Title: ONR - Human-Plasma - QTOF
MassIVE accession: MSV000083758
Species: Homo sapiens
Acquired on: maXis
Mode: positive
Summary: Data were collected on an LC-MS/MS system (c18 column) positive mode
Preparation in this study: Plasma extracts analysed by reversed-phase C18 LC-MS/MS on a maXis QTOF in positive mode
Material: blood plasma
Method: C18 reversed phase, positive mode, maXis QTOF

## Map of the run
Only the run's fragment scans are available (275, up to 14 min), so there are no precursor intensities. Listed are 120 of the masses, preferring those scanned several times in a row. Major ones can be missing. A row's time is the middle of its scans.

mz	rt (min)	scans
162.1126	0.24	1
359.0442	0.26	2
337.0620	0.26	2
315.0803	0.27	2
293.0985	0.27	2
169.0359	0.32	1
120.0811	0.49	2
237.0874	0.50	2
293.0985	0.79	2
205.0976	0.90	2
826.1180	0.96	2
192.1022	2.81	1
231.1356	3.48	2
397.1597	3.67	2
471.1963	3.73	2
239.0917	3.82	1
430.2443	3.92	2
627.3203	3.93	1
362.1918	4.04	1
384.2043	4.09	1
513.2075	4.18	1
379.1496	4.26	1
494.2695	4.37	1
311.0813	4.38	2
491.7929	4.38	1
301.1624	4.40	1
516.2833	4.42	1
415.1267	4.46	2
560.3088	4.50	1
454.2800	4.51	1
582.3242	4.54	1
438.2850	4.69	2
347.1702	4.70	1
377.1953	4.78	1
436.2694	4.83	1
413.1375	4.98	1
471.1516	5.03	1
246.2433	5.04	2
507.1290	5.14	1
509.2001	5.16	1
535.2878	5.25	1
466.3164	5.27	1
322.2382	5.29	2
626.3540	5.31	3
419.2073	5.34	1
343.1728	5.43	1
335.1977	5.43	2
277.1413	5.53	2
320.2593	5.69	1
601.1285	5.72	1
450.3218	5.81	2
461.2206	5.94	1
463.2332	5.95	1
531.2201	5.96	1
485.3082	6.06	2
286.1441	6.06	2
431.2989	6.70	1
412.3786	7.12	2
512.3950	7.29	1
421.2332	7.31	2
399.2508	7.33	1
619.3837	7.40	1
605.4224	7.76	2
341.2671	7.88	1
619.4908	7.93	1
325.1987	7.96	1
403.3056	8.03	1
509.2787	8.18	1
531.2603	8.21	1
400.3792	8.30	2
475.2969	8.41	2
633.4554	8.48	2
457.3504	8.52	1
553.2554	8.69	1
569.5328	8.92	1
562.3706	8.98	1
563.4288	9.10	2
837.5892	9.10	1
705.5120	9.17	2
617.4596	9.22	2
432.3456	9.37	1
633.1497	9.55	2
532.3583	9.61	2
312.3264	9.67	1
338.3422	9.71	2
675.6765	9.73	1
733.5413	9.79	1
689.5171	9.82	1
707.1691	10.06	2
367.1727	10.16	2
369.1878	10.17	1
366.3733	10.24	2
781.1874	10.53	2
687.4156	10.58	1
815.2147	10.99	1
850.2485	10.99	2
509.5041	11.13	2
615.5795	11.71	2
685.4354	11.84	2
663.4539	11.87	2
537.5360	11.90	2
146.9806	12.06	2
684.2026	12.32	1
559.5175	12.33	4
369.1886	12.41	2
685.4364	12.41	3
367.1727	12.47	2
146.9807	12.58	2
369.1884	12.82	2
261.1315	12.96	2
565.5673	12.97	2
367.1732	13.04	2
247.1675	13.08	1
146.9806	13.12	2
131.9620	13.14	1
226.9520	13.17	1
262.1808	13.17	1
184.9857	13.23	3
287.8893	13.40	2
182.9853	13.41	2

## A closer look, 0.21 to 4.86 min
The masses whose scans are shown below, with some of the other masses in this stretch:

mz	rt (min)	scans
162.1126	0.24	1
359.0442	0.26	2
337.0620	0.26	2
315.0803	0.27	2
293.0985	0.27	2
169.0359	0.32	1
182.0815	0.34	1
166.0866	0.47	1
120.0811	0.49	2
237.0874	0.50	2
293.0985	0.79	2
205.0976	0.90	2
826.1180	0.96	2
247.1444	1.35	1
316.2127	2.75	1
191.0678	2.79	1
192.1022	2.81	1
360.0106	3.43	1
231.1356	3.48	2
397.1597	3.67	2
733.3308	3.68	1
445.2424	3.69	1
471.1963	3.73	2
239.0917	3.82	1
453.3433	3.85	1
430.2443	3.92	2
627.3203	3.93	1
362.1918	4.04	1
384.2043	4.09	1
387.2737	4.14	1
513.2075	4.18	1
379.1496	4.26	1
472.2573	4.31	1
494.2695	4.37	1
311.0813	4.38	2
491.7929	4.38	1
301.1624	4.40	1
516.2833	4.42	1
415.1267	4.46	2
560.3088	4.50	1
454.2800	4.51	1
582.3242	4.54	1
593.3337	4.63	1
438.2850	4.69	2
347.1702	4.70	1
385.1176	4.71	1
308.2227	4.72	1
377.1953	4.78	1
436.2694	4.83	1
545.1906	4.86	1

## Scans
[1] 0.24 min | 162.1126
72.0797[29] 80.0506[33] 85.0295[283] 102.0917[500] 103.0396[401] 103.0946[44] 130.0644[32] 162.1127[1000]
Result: Composition C7H16NO3+; not identified further.
Peak formulas, by exact mass: 80.0506 = C5H6N+; 85.0295 = C4H5O2+; 102.0917 = C5H12NO+ loss of C2H4O2; 103.0396 = C4H7O3+ loss of C3H9N; 162.1127 = precursor

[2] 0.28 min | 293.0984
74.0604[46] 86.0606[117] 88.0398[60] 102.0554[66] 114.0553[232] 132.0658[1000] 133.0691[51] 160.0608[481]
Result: Level 2: EDTA | C10H16N2O8 | [M+H]+ | O=C(O)CN(CCN(CC(=O)O)CC(=O)O)CC(=O)O. Compound class: Organic acids and derivatives > Carboxylic acids and derivatives.
Peak formulas, by exact mass: 74.0604 = C3H8NO+; 86.0606 = C4H8NO+; 88.0398 = C3H6NO2+; 102.0554 = C4H8NO2+; 114.0553 = C5H8NO2+; 132.0658 = C5H10NO3+; 160.0608 = C6H10NO4+ from *CCN(CC(=O)O)CC(=O)O

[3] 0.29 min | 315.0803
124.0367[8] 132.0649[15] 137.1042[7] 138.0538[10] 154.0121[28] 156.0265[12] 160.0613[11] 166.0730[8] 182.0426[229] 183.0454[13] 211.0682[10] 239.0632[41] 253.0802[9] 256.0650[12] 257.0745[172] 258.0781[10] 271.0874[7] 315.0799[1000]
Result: Comes out with scan 2, and together they fit one molecule, C10H16N2O8, as [M+H]+ there and [M+Na]+ here. Level 2: EDTA | C10H16N2O8 | [M+Na]+ | OC(=O)CN(CCN(CC(=O)O)CC(=O)O)CC(=O)O. (Carboxylic acids and derivatives).
Peak formulas, by exact mass: 138.0538 = C5H9NNaO2+; 154.0121 = C4H5NNaO4+; 156.0265 = C4H7NNaO4+; 182.0426 = C6H9NNaO4+; 257.0745 = C8H14N2NaO6+ loss of C2H2O2; 315.0799 = precursor

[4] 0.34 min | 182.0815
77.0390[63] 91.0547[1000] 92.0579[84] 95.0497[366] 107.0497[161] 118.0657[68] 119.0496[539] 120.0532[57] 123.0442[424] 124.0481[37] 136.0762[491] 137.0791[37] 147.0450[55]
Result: Tyrosine, C9H11NO3, [M+H]+, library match (level 2). SMILES NC(Cc1ccc(O)cc1)C(=O)O. Compound class: Organic acids and derivatives / Carboxylic acids and derivatives.
Peak formulas, by exact mass: 77.0390 = C6H5+ phenyl; 91.0547 = C7H7+ benzyl/tropylium; 95.0497 = C6H7O+ from *c1ccc(O)cc1; 107.0497 = C7H7O+ hydroxybenzyl; 118.0657 = C8H8N+ loss of CH2O2 + H2O; 119.0496 = C8H7O+ loss of CH5NO2; 123.0442 = C7H7O2+ loss of C2H5NO; 136.0762 = C8H10NO+ tyrosine immonium; 147.0450 = C9H7O2+ loss of H2O + NH3

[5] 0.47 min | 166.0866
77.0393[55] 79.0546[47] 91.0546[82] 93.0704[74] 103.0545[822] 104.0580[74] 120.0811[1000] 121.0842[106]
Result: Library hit: Phenylalanine; C9H11NO2; [M+H]+; NC(Cc1ccccc1)C(=O)O. Belongs to Organic acids and derivatives > Carboxylic acids and derivatives.
Peak formulas, by exact mass: 79.0546 = C6H7+ from *c1ccccc1; 91.0546 = C7H7+ benzyl/tropylium; 93.0704 = C7H9+ from *Cc1ccccc1; 103.0545 = C8H7+ loss of CH5NO2; 120.0811 = C8H10N+ phenylalanine immonium

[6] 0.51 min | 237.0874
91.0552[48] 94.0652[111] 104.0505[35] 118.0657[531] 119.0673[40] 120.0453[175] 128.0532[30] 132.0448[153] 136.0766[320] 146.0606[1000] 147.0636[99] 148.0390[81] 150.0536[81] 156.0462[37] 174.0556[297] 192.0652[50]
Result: [M+H]+ of C11H12N2O4. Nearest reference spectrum Formylkynurenine, NC(CC(=O)c1ccccc1NC=O)C(=O)O; the fit is partial, so an isomer is as likely. (Organic oxygen compounds > Organooxygen compounds).
Peak formulas, by exact mass: 91.0552 = C7H7+; 94.0652 = C6H8N+; 104.0505 = C7H6N+; 118.0657 = C8H8N+; 120.0453 = C7H6NO+; 132.0448 = C8H6NO+; 136.0766 = C8H10NO+; 146.0606 = C9H8NO+ loss of C2H5NO3; 148.0390 = C8H6NO2+ loss of C3H7NO2; 174.0556 = C10H8NO2+ loss of CH5NO2; 192.0652 = C10H10NO3+ loss of CH3NO

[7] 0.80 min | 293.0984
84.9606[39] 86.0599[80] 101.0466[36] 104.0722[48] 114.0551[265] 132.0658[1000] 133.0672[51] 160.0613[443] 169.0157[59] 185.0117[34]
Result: Neutral formula C10H16N2O8 ([M+H]+); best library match EDTA, SMILES O=C(O)CN(CCN(CC(=O)O)CC(=O)O)CC(=O)O. A positional isomer or stereoisomer could give the same spectrum. Compound class: Carboxylic acids and derivatives.
Peak formulas, by exact mass: 86.0599 = C4H8NO+; 114.0551 = C5H8NO2+; 132.0658 = C5H10NO3+; 160.0613 = C6H10NO4+ from *CCN(CC(=O)O)CC(=O)O

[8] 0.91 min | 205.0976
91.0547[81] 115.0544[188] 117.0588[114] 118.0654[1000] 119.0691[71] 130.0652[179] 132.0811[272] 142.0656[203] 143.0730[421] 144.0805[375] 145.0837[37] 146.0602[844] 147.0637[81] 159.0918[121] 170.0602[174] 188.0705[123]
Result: Putatively Tryptophan (C11H12N2O2, [M+H]+): NC(Cc1c[nH]c2ccccc12)C(=O)O. Class: Organoheterocyclic compounds > Indoles and derivatives.
Peak formulas, by exact mass: 91.0547 = C7H7+; 115.0544 = C9H7+ loss of C2H6N2O2; 118.0654 = C8H8N+ from *c1c[nH]c2ccccc12; 130.0652 = C9H8N+ indolylmethyl (quinolinium); 132.0811 = C9H10N+ from *Cc1c[nH]c2ccccc12; 142.0656 = C10H8N+ loss of CH5NO2; 143.0730 = C10H9N+•; 144.0805 = C10H10N+ loss of CH3NO2; 146.0602 = C9H8NO+ loss of C2H5NO; 159.0918 = C10H11N2+ tryptophan immonium; 170.0602 = C11H8NO+ loss of H2O + NH3; 188.0705 = C11H10NO2+ loss of NH3

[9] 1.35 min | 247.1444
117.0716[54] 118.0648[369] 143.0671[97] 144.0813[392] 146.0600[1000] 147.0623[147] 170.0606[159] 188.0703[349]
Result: Composition C14H19N2O2+; not identified further. Likely class: Carboxylic acids and derivatives.
Peak formulas, by exact mass: 118.0648 = C8H8N+; 144.0813 = C10H10N+; 146.0600 = C9H8NO+; 170.0606 = C11H8NO+; 188.0703 = C11H10NO2+ loss of C3H9N

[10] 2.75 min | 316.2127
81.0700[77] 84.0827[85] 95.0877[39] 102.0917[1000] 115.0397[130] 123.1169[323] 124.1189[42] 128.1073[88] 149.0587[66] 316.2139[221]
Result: C16H30NO5+; most likely C16H29NO5 as [M+H]+. No structure assigned. Likely class: Fatty Acyls.
Ranked candidates for C16H29NO5 [M+H]+: COC(=O)CCC(=O)OCCN1C(C)(C)CC(O)CC1(C)C: 0.11; CC1(C)CC(OC(=O)CCCC(=O)O)CC(C)(C)N1CCO (in silico): 0.03; COC(=O)CCC(=O)OC1CC(C)(C)N(CCO)C(C)(C)C1 (in silico): 0.03; not listed: 0.83
Peak formulas, by exact mass: 81.0700 = C6H9+; 102.0917 = C5H12NO+; 115.0397 = C5H7O3+; 123.1169 = C9H15+; 128.1073 = C7H14NO+; 316.2139 = precursor

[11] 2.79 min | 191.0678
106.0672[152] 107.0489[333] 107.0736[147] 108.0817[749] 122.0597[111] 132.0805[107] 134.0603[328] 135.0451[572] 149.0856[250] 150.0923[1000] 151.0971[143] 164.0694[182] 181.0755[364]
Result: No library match. No confident formula.

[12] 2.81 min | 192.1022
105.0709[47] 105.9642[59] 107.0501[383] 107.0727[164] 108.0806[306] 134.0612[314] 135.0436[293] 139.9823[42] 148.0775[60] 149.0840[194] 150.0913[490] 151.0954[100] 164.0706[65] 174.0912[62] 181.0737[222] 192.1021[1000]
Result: Composition C11H14NO2+; not identified further. Likely class: Pyridines and derivatives.
Peak formulas, by exact mass: 105.0709 = C8H9+ loss of C3H5NO2; 107.0501 = C7H7O+ loss of C4H7NO; 107.0727 = C7H9N+•; 108.0806 = C7H10N+ loss of C4H4O2; 134.0612 = C8H8NO+ loss of C3H6O; 135.0436 = C8H7O2+ loss of C3H7N; 149.0840 = C9H11NO+•; 150.0913 = C9H12NO+ loss of C2H2O; 164.0706 = C9H10NO2+ loss of C2H4; 174.0912 = C11H12NO+ loss of H2O; 192.1021 = precursor

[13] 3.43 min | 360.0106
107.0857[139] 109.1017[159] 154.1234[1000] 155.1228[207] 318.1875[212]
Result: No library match. No confident formula. Low-mass fragments fit 154.1234 C9H16NO+, 109.1017 C8H13+, 107.0857 C8H11+.

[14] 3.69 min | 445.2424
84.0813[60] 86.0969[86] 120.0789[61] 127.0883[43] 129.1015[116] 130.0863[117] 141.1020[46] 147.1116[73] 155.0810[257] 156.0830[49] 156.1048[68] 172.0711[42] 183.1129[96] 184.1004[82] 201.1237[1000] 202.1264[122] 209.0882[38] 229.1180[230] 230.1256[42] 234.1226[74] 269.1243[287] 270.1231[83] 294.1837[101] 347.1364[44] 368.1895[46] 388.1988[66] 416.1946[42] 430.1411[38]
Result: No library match. No confident formula. Low-mass fragments fit 130.0863 C6H12NO2+, 86.0969 C5H12N+, 84.0813 C5H10N+.

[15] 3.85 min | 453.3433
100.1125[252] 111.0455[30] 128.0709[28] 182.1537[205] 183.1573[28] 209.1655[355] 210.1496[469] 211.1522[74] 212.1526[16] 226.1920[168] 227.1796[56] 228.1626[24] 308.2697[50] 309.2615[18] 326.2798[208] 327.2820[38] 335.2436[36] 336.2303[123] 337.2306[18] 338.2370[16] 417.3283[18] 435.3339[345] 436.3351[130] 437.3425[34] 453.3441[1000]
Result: Composition C24H45N4O4+; not identified further. Likely class: Lactams.
Peak formulas, by exact mass: 100.1125 = C6H14N+; 128.0709 = C6H10NO2+; 182.1537 = C11H20NO+; 209.1655 = C12H21N2O+; 210.1496 = C12H20NO2+; 226.1920 = C12H24N3O+; 227.1796 = C17H23+; 308.2697 = C18H34N3O+; 326.2798 = C18H36N3O2+; 336.2303 = C20H32O4+•; 435.3339 = C24H43N4O3+ loss of H2O; 453.3441 = precursor

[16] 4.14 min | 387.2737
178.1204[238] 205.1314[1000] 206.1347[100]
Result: Composition C20H36N4NaO2+; not identified further.
Peak formulas, by exact mass: 178.1204 = C9H17NNaO+; 205.1314 = C10H18N2NaO+

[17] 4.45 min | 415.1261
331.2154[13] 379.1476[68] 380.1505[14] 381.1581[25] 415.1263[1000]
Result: Best ion formula, uncertain: C25H25ClNaS+. This scan alone may not settle the call.

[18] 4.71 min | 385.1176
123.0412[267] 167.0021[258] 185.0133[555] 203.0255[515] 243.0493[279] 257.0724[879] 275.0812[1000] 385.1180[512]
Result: Reads as metal adduct ion.

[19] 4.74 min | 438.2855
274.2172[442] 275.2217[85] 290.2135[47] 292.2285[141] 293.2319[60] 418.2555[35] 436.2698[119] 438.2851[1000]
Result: Best ion formula, uncertain: C24H40NO6+.
Peak formulas, by exact mass: 274.2172 = C18H28NO+; 292.2285 = C18H30NO2+; 438.2851 = precursor

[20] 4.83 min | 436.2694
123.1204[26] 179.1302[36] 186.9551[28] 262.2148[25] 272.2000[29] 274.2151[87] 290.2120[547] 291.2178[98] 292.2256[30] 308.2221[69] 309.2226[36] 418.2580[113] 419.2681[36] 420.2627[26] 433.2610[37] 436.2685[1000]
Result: Composition C24H38NO6+; not identified further.
Peak formulas, by exact mass: 290.2120 = C18H28NO2+; 308.2221 = C18H30NO3+; 309.2226 = C22H29O+; 436.2685 = precursor

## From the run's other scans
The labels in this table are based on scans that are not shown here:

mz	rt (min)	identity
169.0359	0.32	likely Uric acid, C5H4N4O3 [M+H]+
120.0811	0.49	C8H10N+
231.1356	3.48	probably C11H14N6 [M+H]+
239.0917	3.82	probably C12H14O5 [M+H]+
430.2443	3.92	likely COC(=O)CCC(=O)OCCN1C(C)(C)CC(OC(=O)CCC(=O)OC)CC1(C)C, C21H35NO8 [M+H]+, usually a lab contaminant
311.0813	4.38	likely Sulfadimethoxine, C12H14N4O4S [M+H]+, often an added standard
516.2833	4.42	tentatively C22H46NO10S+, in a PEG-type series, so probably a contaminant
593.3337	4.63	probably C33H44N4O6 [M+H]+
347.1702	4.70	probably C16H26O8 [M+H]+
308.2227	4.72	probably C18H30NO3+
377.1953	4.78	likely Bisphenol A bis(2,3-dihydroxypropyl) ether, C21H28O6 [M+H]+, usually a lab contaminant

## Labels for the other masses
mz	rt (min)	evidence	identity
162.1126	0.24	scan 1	C7H16NO3+
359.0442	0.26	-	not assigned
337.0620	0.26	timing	probably [M+2Na-H]+ of the molecule that gives 293.0985 (putatively EDTA), usually a lab contaminant
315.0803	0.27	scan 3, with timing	probably [M+Na]+ of the molecule that gives 293.0985 (putatively EDTA), usually a lab contaminant
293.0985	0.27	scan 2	putatively EDTA, C10H16N2O8 [M+H]+, usually a lab contaminant
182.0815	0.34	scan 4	putatively Tyrosine, C9H11NO3 [M+H]+
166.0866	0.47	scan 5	putatively Phenylalanine, C9H11NO2 [M+H]+
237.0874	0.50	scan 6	tentatively Formylkynurenine or an isomer, C11H12N2O4 [M+H]+
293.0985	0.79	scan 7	putatively EDTA, C10H16N2O8 [M+H]+, usually a lab contaminant
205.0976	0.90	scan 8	putatively Tryptophan, C11H12N2O2 [M+H]+
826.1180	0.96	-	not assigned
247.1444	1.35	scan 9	C14H19N2O2+
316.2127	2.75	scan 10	probably C16H29NO5 [M+H]+
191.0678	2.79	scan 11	not assigned
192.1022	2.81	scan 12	C11H14NO2+
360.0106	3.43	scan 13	not assigned
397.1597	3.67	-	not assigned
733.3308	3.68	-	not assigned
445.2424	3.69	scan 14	not assigned
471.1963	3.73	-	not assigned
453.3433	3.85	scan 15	C24H45N4O4+
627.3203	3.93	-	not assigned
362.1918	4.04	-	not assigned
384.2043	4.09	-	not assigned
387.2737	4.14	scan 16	C20H36N4NaO2+
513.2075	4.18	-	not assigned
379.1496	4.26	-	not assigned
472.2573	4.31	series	likely a PEG-type polymer or detergent, in a series 44.026 Da apart in neutral mass
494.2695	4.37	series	likely a PEG-type polymer or detergent, in a series 44.026 Da apart in neutral mass
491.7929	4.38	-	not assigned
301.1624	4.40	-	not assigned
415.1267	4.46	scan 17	tentatively C25H25ClNaS+
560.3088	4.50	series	likely a PEG-type polymer or detergent, in a series 44.026 Da apart in neutral mass
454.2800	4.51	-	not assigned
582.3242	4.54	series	likely a PEG-type polymer or detergent, in a series 44.026 Da apart in neutral mass
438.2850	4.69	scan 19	tentatively C24H40NO6+
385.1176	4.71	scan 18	probably a metal adduct ion
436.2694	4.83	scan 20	C24H38NO6+
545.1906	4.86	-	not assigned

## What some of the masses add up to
- At 0.27 min, 3 masses probably come from one molecule, putatively EDTA (C10H16N2O8), usually a lab contaminant: 293.0985 [M+H]+, 315.0803 [M+Na]+ and 337.0620 [M+2Na-H]+.